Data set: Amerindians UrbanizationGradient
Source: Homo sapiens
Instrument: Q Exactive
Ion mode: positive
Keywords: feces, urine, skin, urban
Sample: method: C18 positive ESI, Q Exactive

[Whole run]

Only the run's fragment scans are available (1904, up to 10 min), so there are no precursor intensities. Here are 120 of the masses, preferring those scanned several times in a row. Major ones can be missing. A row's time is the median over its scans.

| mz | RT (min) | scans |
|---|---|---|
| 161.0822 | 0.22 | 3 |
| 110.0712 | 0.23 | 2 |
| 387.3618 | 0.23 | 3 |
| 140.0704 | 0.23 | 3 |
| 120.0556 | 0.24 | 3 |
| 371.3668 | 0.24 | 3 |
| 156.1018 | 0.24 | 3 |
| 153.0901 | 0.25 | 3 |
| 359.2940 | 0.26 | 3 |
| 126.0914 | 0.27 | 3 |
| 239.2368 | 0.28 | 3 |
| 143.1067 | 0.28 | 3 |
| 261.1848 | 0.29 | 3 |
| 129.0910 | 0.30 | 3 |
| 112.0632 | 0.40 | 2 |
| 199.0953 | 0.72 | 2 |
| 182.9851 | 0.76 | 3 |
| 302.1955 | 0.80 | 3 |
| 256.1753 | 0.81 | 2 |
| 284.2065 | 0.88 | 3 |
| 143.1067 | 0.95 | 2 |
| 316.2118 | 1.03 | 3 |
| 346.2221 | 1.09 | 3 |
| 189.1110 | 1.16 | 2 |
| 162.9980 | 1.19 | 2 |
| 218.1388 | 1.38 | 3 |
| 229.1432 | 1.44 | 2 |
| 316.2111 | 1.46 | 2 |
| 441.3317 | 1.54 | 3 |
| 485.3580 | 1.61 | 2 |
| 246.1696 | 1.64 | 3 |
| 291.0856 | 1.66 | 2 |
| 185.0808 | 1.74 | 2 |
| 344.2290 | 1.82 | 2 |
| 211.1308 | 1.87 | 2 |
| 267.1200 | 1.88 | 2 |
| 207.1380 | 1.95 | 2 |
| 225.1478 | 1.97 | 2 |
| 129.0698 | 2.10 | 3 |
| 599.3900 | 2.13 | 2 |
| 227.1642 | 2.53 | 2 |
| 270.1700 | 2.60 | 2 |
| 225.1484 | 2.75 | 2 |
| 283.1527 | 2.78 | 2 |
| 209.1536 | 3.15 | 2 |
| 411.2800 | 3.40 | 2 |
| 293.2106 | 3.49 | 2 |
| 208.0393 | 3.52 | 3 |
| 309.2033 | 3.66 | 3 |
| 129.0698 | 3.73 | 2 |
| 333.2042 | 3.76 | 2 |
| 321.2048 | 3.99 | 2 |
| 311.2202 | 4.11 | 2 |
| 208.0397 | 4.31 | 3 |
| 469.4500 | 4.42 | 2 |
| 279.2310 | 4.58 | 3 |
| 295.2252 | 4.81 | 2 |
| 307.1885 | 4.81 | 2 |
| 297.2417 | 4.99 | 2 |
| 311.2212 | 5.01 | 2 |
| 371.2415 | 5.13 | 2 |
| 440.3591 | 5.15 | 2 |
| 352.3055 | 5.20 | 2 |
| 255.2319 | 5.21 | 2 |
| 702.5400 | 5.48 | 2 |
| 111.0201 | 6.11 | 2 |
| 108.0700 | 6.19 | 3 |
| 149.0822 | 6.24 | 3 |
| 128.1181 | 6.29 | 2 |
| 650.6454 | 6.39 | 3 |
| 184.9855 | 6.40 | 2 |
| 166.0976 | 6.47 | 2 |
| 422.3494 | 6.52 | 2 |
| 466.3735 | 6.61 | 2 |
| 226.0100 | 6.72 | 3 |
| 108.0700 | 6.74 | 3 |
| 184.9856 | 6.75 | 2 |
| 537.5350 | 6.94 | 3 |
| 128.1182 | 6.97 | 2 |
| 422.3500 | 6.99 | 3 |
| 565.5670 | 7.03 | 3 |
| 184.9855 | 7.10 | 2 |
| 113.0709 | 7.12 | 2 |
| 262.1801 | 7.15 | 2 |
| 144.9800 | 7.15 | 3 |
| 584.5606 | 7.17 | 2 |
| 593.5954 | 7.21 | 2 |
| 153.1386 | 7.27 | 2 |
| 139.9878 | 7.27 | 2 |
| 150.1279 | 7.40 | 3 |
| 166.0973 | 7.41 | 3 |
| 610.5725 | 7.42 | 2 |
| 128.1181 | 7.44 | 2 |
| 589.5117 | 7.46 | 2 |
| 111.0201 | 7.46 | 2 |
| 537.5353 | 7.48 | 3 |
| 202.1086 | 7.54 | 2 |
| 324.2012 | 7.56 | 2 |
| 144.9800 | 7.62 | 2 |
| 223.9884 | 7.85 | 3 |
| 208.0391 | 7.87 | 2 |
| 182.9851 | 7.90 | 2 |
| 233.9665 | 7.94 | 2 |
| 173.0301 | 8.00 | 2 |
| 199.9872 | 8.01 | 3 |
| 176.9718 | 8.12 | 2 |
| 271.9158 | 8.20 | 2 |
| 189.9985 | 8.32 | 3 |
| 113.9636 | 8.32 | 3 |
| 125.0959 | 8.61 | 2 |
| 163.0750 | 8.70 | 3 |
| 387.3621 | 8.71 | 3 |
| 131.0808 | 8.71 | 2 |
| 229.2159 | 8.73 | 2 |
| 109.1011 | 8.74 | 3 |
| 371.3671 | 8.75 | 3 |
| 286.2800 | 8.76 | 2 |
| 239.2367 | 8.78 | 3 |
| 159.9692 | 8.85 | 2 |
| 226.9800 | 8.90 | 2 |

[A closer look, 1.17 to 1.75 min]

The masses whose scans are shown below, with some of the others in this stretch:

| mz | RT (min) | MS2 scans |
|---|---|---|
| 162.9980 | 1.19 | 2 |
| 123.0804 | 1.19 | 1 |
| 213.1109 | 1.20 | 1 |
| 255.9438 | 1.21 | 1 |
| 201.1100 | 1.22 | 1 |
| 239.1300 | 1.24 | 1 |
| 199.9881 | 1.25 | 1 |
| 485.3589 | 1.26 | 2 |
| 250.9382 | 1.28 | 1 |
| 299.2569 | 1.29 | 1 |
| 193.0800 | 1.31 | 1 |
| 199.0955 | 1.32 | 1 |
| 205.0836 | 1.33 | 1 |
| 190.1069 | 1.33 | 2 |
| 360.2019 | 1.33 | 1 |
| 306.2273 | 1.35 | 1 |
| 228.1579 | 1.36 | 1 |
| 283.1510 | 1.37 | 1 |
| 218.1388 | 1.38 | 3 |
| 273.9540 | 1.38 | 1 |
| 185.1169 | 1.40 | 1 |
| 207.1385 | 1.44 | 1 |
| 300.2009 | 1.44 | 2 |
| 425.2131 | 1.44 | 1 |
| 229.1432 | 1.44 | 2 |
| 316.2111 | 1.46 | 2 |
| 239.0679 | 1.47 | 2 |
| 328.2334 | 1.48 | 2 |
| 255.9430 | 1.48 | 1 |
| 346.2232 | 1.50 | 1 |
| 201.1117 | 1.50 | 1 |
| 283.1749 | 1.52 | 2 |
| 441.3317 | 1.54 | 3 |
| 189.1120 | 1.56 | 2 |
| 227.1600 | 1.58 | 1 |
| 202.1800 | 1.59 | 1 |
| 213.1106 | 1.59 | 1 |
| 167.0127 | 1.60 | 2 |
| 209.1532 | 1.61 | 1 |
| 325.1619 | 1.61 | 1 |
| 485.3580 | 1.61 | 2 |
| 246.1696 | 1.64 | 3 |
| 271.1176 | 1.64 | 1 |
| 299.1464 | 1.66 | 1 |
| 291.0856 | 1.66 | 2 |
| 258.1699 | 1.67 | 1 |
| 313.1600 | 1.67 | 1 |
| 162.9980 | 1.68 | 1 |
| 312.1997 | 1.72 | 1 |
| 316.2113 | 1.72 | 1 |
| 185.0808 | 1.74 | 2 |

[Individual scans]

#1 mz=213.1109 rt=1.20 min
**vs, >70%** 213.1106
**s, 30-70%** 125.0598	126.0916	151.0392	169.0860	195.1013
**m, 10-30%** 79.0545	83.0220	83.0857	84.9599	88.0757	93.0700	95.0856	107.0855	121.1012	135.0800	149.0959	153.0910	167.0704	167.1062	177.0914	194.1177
C11H17O4+; most likely C11H16O4 as [M+H]+. No structure assigned. A better scan would help confirm this.
Fragment ions: 79.0545: C6H7+ | 83.0857: C6H11+ | 93.0700: C7H9+ | 95.0856: C7H11+ | 107.0855: C8H11+ | 125.0598: C7H9O2+ | 135.0800: C9H11O+ | 149.0959: C10H13O+ | 151.0392: C8H7O3+ | 153.0910: C9H13O2+ | 167.0704: C9H11O3+ | 167.1062: C10H15O2+ | 169.0860: C9H13O3+ | 177.0914: C11H13O2+ | 195.1013: C11H15O3+ | 213.1106: C11H17O4+ (precursor)

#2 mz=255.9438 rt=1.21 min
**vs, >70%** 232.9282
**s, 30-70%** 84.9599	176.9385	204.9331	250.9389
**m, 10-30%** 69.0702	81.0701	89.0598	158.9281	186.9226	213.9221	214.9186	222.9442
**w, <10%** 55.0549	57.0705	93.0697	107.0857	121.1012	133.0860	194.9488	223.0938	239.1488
Likely inorganic or metal-containing ion.

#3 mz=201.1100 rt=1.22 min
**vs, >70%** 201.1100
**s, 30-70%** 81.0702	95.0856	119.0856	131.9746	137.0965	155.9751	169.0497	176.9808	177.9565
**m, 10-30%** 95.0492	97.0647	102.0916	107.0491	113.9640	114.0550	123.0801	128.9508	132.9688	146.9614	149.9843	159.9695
No confident match or formula.

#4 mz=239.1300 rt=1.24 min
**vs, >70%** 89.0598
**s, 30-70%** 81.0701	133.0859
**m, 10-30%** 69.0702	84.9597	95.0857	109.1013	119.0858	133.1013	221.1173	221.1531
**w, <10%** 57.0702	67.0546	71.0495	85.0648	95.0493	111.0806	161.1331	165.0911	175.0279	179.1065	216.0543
Low-mass fragments fit 161.1331 C12H17+, 133.1013 C10H13+, 119.0858 C9H11+, 109.1013 C8H13+, 95.0857 C7H11+, 89.0598 C4H9O2+, 81.0701 C6H9+, 69.0702 C5H9+, 67.0546 C5H7+, 57.0702 C4H9+. Commonly read as 89.0598 (polyethylene glycol unit), though other structures fit.

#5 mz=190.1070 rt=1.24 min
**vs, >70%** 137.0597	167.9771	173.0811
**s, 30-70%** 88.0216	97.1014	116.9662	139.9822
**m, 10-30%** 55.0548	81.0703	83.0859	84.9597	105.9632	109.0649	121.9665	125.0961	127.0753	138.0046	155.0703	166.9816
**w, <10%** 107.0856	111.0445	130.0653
C8H16NO4+; most likely C8H12O4 as [M+NH4]+. No structure assigned.

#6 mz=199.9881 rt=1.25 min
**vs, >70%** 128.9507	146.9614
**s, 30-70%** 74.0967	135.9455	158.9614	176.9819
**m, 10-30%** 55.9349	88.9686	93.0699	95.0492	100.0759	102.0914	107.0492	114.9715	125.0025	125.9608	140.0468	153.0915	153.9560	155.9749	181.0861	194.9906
Probably not a sample metabolite as such: iron adduct ion, FeC5H8N2O3+. A better scan would help confirm this.

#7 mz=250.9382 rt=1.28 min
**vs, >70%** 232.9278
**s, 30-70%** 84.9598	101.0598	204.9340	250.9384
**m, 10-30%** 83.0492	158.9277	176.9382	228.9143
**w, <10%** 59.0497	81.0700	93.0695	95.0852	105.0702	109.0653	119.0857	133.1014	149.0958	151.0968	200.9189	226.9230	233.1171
Ion formula probably C4H5NaO7PS+.
Fragment ions: 158.9277: C2HNaO3PS+ | 176.9382: C2H3NaO4PS+ | 204.9340: C3H3NaO5PS+ | 232.9278: C4H3NaO6PS+ | 250.9384: C4H5NaO7PS+ (precursor)

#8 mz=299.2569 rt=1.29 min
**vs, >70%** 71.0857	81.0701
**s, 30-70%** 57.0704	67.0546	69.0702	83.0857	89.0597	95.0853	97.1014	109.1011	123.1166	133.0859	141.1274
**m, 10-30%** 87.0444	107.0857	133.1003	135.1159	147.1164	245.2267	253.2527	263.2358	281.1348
C18H35O3+; most likely C18H34O3 as [M+H]+. No structure assigned. Class: Fatty Acyls.
Fragment ions: 57.0704: C4H9+ | 67.0546: C5H7+ | 69.0702: C5H9+ | 71.0857: C5H11+ | 81.0701: C6H9+ | 83.0857: C6H11+ | 87.0444: C4H7O2+ | 95.0853: C7H11+ | 97.1014: C7H13+ | 107.0857: C8H11+ | 109.1011: C8H13+ | 123.1166: C9H15+ | 133.1003: C10H13+ | 135.1159: C10H15+ | 141.1274: C9H17O+ | 147.1164: C11H15+ | 245.2267: C18H29+ | 253.2527: C17H33O+ | 263.2358: C18H31O+
Chance of each structure for C18H34O3 [M+H]+: 9-Oxooctadecanoic acid, CCCCCCCCCC(=O)CCCCCCCC(=O)O, p=46% | 10-Oxooctadecanoic acid, CCCCCCCCC(=O)CCCCCCCCC(=O)O, p=5% | FA 18:1+1O, CCCCCCCCC1OC1CCCCCCCC(=O)O, p=4% | something else, p=45%

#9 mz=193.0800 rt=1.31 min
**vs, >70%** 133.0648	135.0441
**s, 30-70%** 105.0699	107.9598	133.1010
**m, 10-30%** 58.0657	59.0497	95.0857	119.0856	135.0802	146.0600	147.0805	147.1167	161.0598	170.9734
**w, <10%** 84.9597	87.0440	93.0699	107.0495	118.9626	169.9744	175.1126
Low-mass fragments fit 133.1010 C10H13+, 119.0856 C9H11+, 105.0699 C8H9+, 93.0699 C7H9+, 87.0440 C4H7O2+.

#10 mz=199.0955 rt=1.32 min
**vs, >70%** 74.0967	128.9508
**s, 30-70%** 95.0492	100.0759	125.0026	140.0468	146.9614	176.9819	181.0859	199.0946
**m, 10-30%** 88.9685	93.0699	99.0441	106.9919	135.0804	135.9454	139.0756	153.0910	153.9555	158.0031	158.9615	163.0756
Composition C10H15O4+; not identified further. A better scan would help confirm this. Some main peaks are unassigned, so the spectrum may be mixed.

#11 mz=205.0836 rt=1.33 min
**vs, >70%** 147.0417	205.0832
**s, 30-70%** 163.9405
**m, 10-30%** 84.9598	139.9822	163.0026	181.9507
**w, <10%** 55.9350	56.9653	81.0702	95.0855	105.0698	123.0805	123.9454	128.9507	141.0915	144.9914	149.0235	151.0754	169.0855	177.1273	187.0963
Ion formula probably C10H14NaO3+.

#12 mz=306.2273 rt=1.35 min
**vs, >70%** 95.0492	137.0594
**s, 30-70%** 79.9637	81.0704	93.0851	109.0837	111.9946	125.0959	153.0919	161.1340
C15H32NO5+; most likely C15H28O5 as [M+NH4]+. No structure assigned. A better scan would help confirm this.
Fragment ions: 81.0704: C6H9+ | 95.0492: C6H7O+ | 125.0959: C8H13O+ | 137.0594: C8H9O2+ | 153.0919: C9H13O2+

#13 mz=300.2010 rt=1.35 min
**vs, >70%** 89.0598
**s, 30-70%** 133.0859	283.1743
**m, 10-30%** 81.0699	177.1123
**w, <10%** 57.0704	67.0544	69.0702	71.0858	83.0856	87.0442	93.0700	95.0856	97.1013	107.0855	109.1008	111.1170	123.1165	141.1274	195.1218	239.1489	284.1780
Likely Hexaethylene glycol, OCCOCCOCCOCCOCCOCCO (C12H26O7, [M+NH4]+). Class: Organooxygen compounds.
Fragment ions: 57.0704: C4H9+ | 67.0544: C5H7+ | 69.0702: C5H9+ | 71.0858: C5H11+ | 81.0699: C6H9+ | 83.0856: C6H11+ | 89.0598: C4H9O2+ (piece *CCOCCO) | 95.0856: C7H11+ | 97.1013: C7H13+ | 109.1008: C8H13+ | 133.0859: C6H13O3+ (piece *CCOCCOCCO) | 141.1274: C9H17O+ | 283.1743: C12H27O7+
Chance of each structure for C12H26O7 [M+NH4]+: Hexaethylene glycol, OCCOCCOCCOCCOCCOCCO, p=88% | something else, p=12%

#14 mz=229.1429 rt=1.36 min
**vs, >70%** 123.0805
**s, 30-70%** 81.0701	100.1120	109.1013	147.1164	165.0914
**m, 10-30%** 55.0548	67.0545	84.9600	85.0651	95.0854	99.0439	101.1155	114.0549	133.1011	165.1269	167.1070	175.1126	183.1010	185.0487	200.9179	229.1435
Neutral losses: C2H6O to 183.1010, 3 H2O to 175.1126, CH2O2 + H2O to 165.1269. Low-mass fragments fit 109.1013 C8H13+, 100.1120 C6H14N+, 95.0854 C7H11+, 81.0701 C6H9+, 67.0545 C5H7+, 55.0548 C4H7+.

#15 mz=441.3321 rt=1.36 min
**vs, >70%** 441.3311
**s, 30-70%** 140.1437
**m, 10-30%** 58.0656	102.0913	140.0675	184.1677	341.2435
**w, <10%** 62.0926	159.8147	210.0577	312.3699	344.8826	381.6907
C24H45N2O5+; most likely C24H44N2O5 as [M+H]+. No structure assigned. A better scan would help confirm this.
Fragment ions: 58.0656: C3H8N+ | 102.0913: C5H12NO+ | 140.1437: C9H18N+ | 341.2435: C18H33N2O4+ | 441.3311: C24H45N2O5+ (precursor)

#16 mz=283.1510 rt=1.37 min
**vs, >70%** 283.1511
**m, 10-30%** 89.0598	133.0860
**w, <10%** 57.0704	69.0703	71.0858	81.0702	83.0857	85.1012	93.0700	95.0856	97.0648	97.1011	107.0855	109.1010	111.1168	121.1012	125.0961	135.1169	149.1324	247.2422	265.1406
Ion formula probably C13H24NaO5+. A better scan would help confirm this.
Fragment ions: 57.0704: C4H9+ | 69.0703: C5H9+ | 71.0858: C5H11+ | 81.0702: C6H9+ | 83.0857: C6H11+ | 85.1012: C6H13+ | 89.0598: C4H9O2+ | 93.0700: C7H9+ | 95.0856: C7H11+ | 97.0648: C6H9O+ | 97.1011: C7H13+ | 107.0855: C8H11+ | 109.1010: C8H13+ | 111.1168: C8H15+ | 125.0961: C8H13O+ | 133.0860: C6H13O3+ | 135.1169: C10H15+ | 149.1324: C11H17+ | 265.1406: C13H22NaO4+ | 283.1511: C13H24NaO5+ (precursor)

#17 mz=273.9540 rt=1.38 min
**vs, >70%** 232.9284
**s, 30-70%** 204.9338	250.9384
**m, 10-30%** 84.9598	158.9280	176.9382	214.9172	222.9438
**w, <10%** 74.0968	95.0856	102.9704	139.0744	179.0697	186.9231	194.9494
Likely inorganic or metal-containing ion.

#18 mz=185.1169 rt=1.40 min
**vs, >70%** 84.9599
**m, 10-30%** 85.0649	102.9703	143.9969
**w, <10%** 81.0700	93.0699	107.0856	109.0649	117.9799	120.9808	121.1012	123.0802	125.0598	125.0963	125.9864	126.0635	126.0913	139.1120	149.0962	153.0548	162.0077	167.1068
C10H17O3+; most likely C10H16O3 as [M+H]+. No structure assigned. Some main peaks are unassigned, so the spectrum may be mixed.

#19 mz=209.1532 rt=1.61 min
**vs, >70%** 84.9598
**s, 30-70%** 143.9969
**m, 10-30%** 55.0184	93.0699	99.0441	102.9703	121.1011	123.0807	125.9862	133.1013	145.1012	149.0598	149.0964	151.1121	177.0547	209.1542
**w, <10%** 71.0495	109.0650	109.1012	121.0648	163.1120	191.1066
C13H21O2+; most likely C13H20O2 as [M+H]+. No structure assigned. Some main peaks are unassigned, so the spectrum may be mixed.

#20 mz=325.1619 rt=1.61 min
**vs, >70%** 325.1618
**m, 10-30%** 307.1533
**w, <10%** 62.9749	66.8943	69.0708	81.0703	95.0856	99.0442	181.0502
Ion formula probably C15H26NaO6+.
Fragment ions: 69.0708: C5H9+ | 81.0703: C6H9+ | 95.0856: C7H11+ | 99.0442: C5H7O2+ | 307.1533: C15H24NaO5+ | 325.1618: C15H26NaO6+ (precursor)

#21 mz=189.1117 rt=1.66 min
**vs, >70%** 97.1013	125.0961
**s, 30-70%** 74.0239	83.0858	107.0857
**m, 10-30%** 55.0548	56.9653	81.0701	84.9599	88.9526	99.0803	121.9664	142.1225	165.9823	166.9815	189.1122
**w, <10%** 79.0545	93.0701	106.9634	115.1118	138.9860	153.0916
C9H17O4+; most likely C9H16O4 as [M+H]+. No structure assigned.
Fragment ions: 55.0548: C4H7+ | 79.0545: C6H7+ | 81.0701: C6H9+ | 83.0858: C6H11+ | 93.0701: C7H9+ | 97.1013: C7H13+ | 99.0803: C6H11O+ | 107.0857: C8H11+ | 115.1118: C7H15O+ | 125.0961: C8H13O+ | 153.0916: C9H13O2+ | 189.1122: C9H17O4+ (precursor)

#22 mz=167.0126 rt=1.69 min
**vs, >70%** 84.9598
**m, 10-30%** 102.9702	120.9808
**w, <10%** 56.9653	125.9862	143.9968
Likely inorganic or metal-containing ion.

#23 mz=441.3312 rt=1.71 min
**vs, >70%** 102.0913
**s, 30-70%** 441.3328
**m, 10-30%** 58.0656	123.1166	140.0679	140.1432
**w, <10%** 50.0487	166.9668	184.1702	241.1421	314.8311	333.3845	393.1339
C24H45N2O5+; most likely C24H44N2O5 as [M+H]+. No structure assigned.
Fragment ions: 58.0656: C3H8N+ | 102.0913: C5H12NO+ | 123.1166: C9H15+ | 140.1432: C9H18N+ | 441.3328: C24H45N2O5+ (precursor)
Chance of each structure for C24H44N2O5 [M+H]+: CC1(C)CC(OC(=O)CCC(=O)OC2CC(C)(C)N(CCO)C(C)(C)C2)CC(C)(C)N1 (in silico), p=16% | something else, p=84%

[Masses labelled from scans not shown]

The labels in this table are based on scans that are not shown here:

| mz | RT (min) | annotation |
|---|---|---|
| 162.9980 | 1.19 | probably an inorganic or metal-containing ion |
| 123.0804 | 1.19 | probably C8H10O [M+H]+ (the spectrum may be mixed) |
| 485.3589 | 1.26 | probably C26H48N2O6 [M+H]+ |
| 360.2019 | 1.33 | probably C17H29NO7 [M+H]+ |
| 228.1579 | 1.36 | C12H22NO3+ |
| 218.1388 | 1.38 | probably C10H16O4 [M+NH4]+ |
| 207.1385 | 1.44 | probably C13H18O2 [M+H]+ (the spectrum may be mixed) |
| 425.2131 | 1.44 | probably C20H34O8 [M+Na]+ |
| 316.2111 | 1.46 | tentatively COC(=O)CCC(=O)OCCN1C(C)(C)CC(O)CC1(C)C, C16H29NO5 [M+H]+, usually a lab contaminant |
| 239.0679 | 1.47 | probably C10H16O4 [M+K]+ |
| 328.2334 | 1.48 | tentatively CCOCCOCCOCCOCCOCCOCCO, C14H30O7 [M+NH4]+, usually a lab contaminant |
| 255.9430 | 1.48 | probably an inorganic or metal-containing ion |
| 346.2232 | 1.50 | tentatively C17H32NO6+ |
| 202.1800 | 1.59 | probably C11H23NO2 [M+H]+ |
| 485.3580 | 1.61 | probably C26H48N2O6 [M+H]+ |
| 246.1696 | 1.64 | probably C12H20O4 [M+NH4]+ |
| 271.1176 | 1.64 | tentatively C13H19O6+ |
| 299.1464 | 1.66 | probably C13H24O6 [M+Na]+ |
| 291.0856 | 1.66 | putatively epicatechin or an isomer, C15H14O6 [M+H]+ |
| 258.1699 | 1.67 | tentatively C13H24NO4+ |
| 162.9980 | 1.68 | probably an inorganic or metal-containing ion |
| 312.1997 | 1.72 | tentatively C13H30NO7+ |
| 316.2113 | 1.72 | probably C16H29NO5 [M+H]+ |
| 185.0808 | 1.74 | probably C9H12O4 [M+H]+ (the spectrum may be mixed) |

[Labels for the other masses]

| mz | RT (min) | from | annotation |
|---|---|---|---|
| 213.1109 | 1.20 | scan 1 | probably C11H16O4 [M+H]+ |
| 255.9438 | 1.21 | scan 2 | probably an inorganic or metal-containing ion |
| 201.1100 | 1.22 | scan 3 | not assigned |
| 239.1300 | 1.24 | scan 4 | not assigned |
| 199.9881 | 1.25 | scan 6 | probably an iron adduct ion |
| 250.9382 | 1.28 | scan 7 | tentatively C4H5NaO7PS+ |
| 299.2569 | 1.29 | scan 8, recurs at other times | probably C18H34O3 [M+H]+ (perhaps background, or a peak's tail) |
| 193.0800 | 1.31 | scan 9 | not assigned |
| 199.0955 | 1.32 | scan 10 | probably C10H15O4+ (the spectrum may be mixed) |
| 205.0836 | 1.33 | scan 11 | tentatively C10H14NaO3+ |
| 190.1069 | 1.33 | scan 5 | probably C8H12O4 [M+NH4]+ |
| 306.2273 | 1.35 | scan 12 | probably C15H28O5 [M+NH4]+ |
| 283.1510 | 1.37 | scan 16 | tentatively C13H24NaO5+ |
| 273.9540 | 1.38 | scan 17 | probably an inorganic or metal-containing ion |
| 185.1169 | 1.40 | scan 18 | probably C10H16O3 [M+H]+ (the spectrum may be mixed) |
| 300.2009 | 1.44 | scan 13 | likely Hexaethylene glycol, C12H26O7 [M+NH4]+, usually a lab contaminant |
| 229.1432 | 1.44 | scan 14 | not assigned |
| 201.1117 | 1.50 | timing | probably [M+H]+ of the molecule that gives 239.0679 (C10H16O4) |
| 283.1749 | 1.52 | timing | probably [M+H]+ of the molecule that gives 300.2009 (likely Hexaethylene glycol), usually a lab contaminant |
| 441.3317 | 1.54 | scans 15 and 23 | probably C24H44N2O5 [M+H]+ |
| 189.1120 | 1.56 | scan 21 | probably C9H16O4 [M+H]+ |
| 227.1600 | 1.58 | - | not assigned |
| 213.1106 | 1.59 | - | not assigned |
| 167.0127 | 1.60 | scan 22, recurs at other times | probably an inorganic or metal-containing ion (perhaps background, or a peak's tail) |
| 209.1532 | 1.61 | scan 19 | probably C13H20O2 [M+H]+ (the spectrum may be mixed) |
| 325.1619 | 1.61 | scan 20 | tentatively C15H26NaO6+ |
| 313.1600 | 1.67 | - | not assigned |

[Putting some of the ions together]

- At 1.44 min, 2 masses probably come from one molecule, likely Hexaethylene glycol (C12H26O7), usually a lab contaminant: 300.2009 [M+NH4]+ and 283.1749 [M+H]+.
- At 1.47 min, 2 masses probably come from one molecule, C10H16O4: 239.0679 [M+K]+ and 201.1117 [M+H]+.